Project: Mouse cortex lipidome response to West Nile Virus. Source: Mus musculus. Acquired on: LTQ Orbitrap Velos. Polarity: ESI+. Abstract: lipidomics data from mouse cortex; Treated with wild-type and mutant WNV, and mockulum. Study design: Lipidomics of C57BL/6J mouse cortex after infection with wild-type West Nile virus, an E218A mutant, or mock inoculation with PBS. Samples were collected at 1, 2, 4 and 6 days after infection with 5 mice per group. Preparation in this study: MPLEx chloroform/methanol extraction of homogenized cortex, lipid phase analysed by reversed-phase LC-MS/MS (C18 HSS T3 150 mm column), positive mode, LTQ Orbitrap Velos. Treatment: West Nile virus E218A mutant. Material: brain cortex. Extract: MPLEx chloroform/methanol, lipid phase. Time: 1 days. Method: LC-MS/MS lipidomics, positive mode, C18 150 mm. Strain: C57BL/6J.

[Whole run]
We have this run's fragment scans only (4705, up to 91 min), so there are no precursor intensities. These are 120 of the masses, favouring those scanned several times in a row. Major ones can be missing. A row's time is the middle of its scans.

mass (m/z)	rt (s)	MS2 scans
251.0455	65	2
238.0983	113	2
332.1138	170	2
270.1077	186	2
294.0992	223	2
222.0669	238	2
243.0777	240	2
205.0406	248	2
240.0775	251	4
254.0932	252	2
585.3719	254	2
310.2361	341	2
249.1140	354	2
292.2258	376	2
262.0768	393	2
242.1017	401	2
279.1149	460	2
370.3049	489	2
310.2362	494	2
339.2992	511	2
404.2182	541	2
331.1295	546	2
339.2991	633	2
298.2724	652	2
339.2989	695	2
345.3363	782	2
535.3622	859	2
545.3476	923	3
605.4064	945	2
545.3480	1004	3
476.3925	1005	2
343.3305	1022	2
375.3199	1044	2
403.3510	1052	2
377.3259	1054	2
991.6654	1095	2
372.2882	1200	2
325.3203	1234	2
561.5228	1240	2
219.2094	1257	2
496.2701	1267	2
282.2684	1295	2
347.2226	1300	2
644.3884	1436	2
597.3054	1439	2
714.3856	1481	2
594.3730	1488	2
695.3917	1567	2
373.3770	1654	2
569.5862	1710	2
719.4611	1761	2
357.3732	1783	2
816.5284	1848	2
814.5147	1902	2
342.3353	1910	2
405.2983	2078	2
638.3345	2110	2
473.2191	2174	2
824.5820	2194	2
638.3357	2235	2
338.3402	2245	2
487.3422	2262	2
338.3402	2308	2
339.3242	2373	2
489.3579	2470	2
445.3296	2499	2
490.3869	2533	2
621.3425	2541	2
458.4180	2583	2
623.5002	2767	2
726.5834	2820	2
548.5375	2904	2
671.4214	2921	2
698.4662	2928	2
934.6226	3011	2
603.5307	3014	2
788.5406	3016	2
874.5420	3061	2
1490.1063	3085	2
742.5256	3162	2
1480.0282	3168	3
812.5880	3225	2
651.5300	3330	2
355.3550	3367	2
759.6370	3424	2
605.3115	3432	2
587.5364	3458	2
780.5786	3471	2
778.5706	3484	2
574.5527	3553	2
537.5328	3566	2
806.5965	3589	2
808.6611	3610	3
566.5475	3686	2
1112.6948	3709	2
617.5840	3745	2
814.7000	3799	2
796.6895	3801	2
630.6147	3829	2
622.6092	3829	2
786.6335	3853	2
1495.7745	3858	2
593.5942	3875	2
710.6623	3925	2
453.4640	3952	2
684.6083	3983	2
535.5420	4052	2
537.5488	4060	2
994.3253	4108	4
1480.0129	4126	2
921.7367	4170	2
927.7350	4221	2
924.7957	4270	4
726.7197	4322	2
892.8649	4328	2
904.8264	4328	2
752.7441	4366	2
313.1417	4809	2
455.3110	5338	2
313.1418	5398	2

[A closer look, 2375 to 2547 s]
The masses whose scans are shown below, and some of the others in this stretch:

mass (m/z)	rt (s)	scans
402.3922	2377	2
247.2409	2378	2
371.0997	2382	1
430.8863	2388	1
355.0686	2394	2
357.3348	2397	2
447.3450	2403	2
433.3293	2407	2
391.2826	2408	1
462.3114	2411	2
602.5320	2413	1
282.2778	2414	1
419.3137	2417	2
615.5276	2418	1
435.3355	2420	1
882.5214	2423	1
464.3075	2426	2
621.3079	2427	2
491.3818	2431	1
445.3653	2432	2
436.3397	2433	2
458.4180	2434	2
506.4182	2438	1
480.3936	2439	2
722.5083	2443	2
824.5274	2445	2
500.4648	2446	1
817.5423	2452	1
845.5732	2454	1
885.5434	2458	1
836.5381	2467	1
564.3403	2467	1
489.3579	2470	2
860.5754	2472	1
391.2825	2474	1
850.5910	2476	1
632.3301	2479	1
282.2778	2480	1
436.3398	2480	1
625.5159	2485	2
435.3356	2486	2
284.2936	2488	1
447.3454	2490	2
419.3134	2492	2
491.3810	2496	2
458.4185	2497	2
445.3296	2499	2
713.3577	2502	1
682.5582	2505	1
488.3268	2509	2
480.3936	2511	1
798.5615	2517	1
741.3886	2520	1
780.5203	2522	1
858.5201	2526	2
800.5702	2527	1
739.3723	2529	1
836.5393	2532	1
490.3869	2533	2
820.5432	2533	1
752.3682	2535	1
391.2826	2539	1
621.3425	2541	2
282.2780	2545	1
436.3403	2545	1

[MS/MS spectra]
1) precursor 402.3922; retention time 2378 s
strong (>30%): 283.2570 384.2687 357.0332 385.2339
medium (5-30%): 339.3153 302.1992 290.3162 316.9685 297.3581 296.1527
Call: Ion formula probably C24H52NO3+. Some main peaks are unassigned, so the spectrum may be mixed.

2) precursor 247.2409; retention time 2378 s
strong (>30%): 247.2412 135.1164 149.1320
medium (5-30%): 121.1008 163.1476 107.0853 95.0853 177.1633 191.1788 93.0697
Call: The ion is C18H31+.
Fragment ions: 93.0697 = C7H9+; 95.0853 = C7H11+; 107.0853 = C8H11+; 121.1008 = C9H13+; 135.1164 = C10H15+; 149.1320 = C11H17+ (C7H14 lost); 163.1476 = C12H19+ (C6H12 lost); 177.1633 = C13H21+ (C5H10 lost); 191.1788 = C14H23+ (C4H8 lost); 247.2412 = C18H31+ (precursor)

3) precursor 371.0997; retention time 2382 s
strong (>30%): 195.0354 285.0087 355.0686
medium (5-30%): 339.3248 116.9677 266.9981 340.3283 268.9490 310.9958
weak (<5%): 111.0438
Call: Reads as siloxane background ion. A better scan would help confirm this.

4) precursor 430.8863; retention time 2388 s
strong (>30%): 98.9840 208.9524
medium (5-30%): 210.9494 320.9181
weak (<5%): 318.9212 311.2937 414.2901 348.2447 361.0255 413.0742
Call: Reads as inorganic or metal-containing ion.

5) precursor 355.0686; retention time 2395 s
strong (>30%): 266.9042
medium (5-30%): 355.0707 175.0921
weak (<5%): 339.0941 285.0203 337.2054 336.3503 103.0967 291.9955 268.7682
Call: Reads as siloxane background ion. A better scan would help confirm this.

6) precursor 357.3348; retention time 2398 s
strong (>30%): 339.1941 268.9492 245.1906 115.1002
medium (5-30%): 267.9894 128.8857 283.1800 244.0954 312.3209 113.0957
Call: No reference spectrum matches. No confident formula. Fragments with one fitting formula: 113.0957 C7H13O+.

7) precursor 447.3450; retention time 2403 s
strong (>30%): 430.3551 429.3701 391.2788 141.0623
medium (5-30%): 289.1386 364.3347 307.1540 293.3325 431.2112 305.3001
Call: Ion formula probably C28H47O4+. Some main peaks are unassigned, so the spectrum may be mixed.

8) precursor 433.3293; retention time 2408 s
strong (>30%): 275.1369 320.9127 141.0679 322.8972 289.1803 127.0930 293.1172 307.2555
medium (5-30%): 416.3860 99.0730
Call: Ion formula probably C27H45O4+. Some main peaks are unassigned, so the spectrum may be mixed.

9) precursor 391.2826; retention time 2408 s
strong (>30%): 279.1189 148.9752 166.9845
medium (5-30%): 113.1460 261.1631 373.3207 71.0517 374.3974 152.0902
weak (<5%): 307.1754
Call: Ion formula probably C24H39O4+. A better scan would help confirm this. Some main peaks are unassigned, so the spectrum may be mixed.

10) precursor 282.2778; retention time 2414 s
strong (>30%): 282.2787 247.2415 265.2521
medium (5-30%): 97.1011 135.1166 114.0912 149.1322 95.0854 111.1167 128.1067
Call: Tentatively the lipid FA 18:1 amide (C18H35NO, [M+H]+).
Fragment ions: 95.0854 = C7H11+; 97.1011 = C7H13+; 111.1167 = C8H15+; 114.0912 = C6H12NO+; 128.1067 = C7H14NO+; 135.1166 = C10H15+; 149.1322 = C11H17+; 247.2415 = C18H31+ (H2O + NH3 lost); 265.2521 = C18H33O+ (NH3 lost); 282.2787 = C18H36NO+ (precursor)

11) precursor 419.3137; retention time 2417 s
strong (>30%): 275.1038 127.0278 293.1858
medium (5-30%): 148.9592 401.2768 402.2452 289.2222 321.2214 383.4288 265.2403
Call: Ion formula probably C26H43O4+. A better scan would help confirm this. Some main peaks are unassigned, so the spectrum may be mixed.

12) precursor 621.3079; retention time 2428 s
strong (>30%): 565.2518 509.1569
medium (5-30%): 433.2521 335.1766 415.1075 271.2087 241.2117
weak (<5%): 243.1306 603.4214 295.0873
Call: The ion is C33H51O7P2+. A better scan would help confirm this.

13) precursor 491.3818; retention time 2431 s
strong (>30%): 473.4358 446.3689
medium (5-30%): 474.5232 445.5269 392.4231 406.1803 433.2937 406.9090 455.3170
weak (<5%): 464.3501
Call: Ion formula probably C29H51N2O4+. A better scan would help confirm this. Some main peaks are unassigned, so the spectrum may be mixed.

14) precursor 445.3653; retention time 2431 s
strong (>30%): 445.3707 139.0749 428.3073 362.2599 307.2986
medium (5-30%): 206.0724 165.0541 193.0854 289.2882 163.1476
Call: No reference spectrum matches. No confident formula. Fragments with one fitting formula: 163.1476 C12H19+.

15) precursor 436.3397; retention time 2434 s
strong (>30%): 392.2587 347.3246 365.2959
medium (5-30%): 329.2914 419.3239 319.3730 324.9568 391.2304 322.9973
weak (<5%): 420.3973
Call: Ion formula probably C26H46NO4+. A better scan would help confirm this. Some main peaks are unassigned, so the spectrum may be mixed.

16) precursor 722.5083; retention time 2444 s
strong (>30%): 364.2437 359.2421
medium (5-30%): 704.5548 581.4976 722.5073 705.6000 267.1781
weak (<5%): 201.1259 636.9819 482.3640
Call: Ion formula probably C41H73NO7P+.

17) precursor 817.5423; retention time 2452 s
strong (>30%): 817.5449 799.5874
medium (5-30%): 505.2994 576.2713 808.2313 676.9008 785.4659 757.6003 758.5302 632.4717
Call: Ion formula probably C48H73N4O7+. This ion alone may not settle the call.

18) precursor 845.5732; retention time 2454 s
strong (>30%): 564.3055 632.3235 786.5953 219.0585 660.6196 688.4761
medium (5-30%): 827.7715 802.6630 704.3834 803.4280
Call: Ion formula probably C48H82N2O8P+. A better scan would help confirm this.

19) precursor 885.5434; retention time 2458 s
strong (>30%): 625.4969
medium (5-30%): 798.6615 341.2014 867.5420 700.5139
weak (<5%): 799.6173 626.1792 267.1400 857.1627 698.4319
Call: Ion C47H82O13P+, likely [M+H]+ of C47H81O13P; structure open. A better scan would help confirm this.
Fragment ions: 625.4969 = C44H65O2+

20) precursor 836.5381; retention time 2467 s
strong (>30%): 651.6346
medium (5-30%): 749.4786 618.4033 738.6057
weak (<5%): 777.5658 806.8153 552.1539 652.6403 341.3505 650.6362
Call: Ion formula probably C46H79NO10P+. A better scan would help confirm this. Some main peaks are unassigned, so the spectrum may be mixed.

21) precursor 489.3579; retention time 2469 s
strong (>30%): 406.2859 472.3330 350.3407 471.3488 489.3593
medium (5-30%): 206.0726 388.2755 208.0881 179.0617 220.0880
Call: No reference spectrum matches. Candidate ion formulas, none certain: C30H50ClN2O+ 0.24. Neutral losses: NH3 to 472.3330, H2O to 471.3488.

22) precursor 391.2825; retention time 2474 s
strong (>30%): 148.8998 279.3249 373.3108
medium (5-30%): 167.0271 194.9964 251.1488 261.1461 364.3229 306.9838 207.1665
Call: Ion formula probably C24H39O4+. A better scan would help confirm this. Some main peaks are unassigned, so the spectrum may be mixed.

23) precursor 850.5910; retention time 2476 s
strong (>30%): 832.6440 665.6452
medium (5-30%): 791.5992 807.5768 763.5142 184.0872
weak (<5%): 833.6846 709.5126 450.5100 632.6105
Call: Ion formula probably C48H85NO9P+. A better scan would help confirm this. Some main peaks are unassigned, so the spectrum may be mixed.

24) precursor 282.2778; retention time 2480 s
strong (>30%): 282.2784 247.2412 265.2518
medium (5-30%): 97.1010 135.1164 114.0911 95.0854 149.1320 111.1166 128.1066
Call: Tentatively the lipid FA 18:1 amide (C18H35NO, [M+H]+).
Fragment ions: 95.0854 = C7H11+; 97.1010 = C7H13+; 111.1166 = C8H15+; 114.0911 = C6H12NO+; 128.1066 = C7H14NO+; 135.1164 = C10H15+; 149.1320 = C11H17+; 247.2412 = C18H31+ (H2O + NH3 lost); 265.2518 = C18H33O+ (NH3 lost); 282.2784 = C18H36NO+ (precursor)

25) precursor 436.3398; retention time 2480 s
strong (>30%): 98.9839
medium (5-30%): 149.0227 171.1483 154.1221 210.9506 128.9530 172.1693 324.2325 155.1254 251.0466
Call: Ion formula probably C26H46NO4+. This ion alone may not settle the call.

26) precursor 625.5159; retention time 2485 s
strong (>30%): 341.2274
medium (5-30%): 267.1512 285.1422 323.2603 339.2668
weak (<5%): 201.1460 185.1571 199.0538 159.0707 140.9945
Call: The ion is C41H69O4+. A better scan would help confirm this.

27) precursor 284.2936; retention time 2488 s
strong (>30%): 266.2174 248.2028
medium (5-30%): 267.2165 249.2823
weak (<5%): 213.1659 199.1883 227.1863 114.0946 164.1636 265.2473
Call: Ion formula probably C18H38NO+. A better scan would help confirm this. Some main peaks are unassigned, so the spectrum may be mixed.

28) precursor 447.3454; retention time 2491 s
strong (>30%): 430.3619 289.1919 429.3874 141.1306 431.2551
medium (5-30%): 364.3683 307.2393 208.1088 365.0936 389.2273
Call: Ion formula probably C28H47O4+. A better scan would help confirm this. Some main peaks are unassigned, so the spectrum may be mixed.

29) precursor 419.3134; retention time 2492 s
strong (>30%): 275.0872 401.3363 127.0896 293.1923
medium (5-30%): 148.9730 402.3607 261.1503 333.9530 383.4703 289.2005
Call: Ion formula probably C26H43O4+. Some main peaks are unassigned, so the spectrum may be mixed.

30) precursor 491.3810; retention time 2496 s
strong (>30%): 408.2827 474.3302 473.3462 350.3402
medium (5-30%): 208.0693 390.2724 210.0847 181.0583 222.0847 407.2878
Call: Ion formula probably C29H51N2O4+. A better scan would help confirm this. Some main peaks are unassigned, so the spectrum may be mixed.

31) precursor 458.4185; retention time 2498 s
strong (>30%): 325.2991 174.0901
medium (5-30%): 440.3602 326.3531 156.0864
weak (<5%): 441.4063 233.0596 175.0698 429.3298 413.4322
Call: The ion is C27H56NO4+. A better scan would help confirm this.

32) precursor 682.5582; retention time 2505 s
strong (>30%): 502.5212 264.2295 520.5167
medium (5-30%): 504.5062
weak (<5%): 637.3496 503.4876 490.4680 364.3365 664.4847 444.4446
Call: Reads as inorganic or metal-containing ion.

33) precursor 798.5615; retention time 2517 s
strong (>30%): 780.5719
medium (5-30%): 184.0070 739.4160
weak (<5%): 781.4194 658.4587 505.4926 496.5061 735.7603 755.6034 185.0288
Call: Ion formula probably C44H81NO9P+. A better scan would help confirm this. Some main peaks are unassigned, so the spectrum may be mixed.

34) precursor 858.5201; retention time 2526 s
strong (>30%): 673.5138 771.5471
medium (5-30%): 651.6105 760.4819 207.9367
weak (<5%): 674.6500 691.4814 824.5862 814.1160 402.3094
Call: Ion C46H78NNaO10P+, likely [M+Na]+ of C46H78NO10P; structure open. Class: Glycerophospholipids. A better scan would help confirm this.

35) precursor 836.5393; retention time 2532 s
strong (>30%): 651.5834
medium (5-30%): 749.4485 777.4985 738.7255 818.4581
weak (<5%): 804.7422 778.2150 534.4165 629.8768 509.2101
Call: Tentatively the lipid PS 40:6 (C46H78NO10P, [M+H]+). A better scan would help confirm this.

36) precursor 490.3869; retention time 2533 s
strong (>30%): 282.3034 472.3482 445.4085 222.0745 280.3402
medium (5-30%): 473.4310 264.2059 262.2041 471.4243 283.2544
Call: Ion formula probably C30H52NO4+. Some main peaks are unassigned, so the spectrum may be mixed.

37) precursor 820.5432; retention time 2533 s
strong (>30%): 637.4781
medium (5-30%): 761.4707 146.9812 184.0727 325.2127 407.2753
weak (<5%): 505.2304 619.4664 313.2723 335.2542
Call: Tentatively the lipid PC 36:4;O (C44H80NO9P, [M+Na]+). This ion alone may not settle the call.
Fragment ions: 146.9812 = C2H5NaO4P+; 407.2753 = C22H40NaO5+; 761.4707 = C41H71NaO9P+ (C3H9N lost)

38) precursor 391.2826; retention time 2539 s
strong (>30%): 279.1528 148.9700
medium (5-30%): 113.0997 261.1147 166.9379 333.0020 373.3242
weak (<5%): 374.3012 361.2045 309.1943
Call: Ion formula probably C24H39O4+. Some main peaks are unassigned, so the spectrum may be mixed.

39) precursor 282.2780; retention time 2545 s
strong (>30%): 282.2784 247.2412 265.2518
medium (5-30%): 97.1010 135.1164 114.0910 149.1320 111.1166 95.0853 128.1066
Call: Tentatively the lipid FA 18:1 amide (C18H35NO, [M+H]+).
Fragment ions: 95.0853 = C7H11+; 97.1010 = C7H13+; 111.1166 = C8H15+; 114.0910 = C6H12NO+; 128.1066 = C7H14NO+; 135.1164 = C10H15+; 149.1320 = C11H17+; 247.2412 = C18H31+ (H2O + NH3 lost); 265.2518 = C18H33O+ (NH3 lost); 282.2784 = C18H36NO+ (precursor)

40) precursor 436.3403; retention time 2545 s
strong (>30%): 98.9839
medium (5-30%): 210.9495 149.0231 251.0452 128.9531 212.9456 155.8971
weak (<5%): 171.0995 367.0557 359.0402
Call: Ion formula probably C26H46NO4+. A better scan would help confirm this. Some main peaks are unassigned, so the spectrum may be mixed.

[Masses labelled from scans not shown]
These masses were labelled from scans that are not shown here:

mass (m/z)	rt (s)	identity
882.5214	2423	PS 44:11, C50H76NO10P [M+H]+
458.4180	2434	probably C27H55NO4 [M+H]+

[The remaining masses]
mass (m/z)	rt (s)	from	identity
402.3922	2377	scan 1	tentatively C24H52NO3+ (the spectrum may be mixed)
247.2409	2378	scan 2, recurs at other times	C18H31+ (perhaps background, or a peak's tail)
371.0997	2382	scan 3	probably a siloxane background ion
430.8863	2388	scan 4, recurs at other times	probably an inorganic or metal-containing ion (perhaps background, or a peak's tail)
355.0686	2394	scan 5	probably a siloxane background ion
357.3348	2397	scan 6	unassigned
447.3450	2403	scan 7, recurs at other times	tentatively C28H47O4+ (the spectrum may be mixed) (perhaps background, or a peak's tail)
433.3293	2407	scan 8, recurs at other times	tentatively C27H45O4+ (the spectrum may be mixed) (perhaps background, or a peak's tail)
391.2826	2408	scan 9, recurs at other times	tentatively C24H39O4+ (the spectrum may be mixed) (perhaps background, or a peak's tail)
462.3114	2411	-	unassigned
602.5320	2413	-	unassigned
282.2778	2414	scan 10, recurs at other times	tentatively FA 18:1 amide, C18H35NO [M+H]+, usually a lab contaminant (perhaps background, or a peak's tail)
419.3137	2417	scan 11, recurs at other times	tentatively C26H43O4+ (the spectrum may be mixed) (perhaps background, or a peak's tail)
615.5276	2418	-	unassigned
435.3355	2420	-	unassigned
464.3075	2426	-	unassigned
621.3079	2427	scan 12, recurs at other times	probably C33H51O7P2+ (perhaps background, or a peak's tail)
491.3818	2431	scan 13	tentatively C29H51N2O4+ (the spectrum may be mixed)
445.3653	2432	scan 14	unassigned
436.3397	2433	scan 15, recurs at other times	tentatively C26H46NO4+ (the spectrum may be mixed) (perhaps background, or a peak's tail)
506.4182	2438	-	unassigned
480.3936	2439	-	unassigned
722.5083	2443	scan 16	tentatively C41H73NO7P+
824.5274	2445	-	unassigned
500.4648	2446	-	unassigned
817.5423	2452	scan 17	tentatively C48H73N4O7+
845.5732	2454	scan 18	tentatively C48H82N2O8P+
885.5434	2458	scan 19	probably C47H81O13P [M+H]+
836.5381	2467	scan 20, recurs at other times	tentatively C46H79NO10P+ (the spectrum may be mixed) (perhaps background, or a peak's tail)
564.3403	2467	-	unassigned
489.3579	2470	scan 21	unassigned
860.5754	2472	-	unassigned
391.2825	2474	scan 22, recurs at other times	tentatively C24H39O4+ (the spectrum may be mixed) (perhaps background, or a peak's tail)
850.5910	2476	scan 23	tentatively C48H85NO9P+ (the spectrum may be mixed)
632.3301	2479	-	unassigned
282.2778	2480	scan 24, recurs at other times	tentatively FA 18:1 amide, C18H35NO [M+H]+, usually a lab contaminant (perhaps background, or a peak's tail)
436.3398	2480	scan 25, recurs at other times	tentatively C26H46NO4+ (perhaps background, or a peak's tail)
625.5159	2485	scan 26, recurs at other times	probably C41H69O4+ (perhaps background, or a peak's tail)
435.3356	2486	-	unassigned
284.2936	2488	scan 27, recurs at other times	tentatively C18H38NO+ (the spectrum may be mixed) (perhaps background, or a peak's tail)
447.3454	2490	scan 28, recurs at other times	tentatively C28H47O4+ (the spectrum may be mixed) (perhaps background, or a peak's tail)
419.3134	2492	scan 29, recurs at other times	tentatively C26H43O4+ (the spectrum may be mixed) (perhaps background, or a peak's tail)
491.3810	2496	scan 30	tentatively C29H51N2O4+ (the spectrum may be mixed)
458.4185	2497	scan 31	probably C27H56NO4+
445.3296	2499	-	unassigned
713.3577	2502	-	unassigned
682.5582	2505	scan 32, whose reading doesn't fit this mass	unassigned
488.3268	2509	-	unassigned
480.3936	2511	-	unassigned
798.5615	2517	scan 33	tentatively C44H81NO9P+ (the spectrum may be mixed)
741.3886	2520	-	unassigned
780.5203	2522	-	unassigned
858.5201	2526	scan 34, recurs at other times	probably C46H78NO10P [M+Na]+ (perhaps background, or a peak's tail)
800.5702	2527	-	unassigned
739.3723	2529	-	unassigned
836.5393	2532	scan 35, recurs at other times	tentatively PS 40:6, C46H78NO10P [M+H]+ (perhaps background, or a peak's tail)
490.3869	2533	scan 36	tentatively C30H52NO4+ (the spectrum may be mixed)
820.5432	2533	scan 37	tentatively PC 36:4;O, C44H80NO9P [M+Na]+
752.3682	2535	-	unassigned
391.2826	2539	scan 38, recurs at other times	tentatively C24H39O4+ (the spectrum may be mixed) (perhaps background, or a peak's tail)
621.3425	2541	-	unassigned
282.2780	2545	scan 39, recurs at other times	tentatively FA 18:1 amide, C18H35NO [M+H]+, usually a lab contaminant (perhaps background, or a peak's tail)
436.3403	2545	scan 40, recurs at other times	tentatively C26H46NO4+ (the spectrum may be mixed) (perhaps background, or a peak's tail)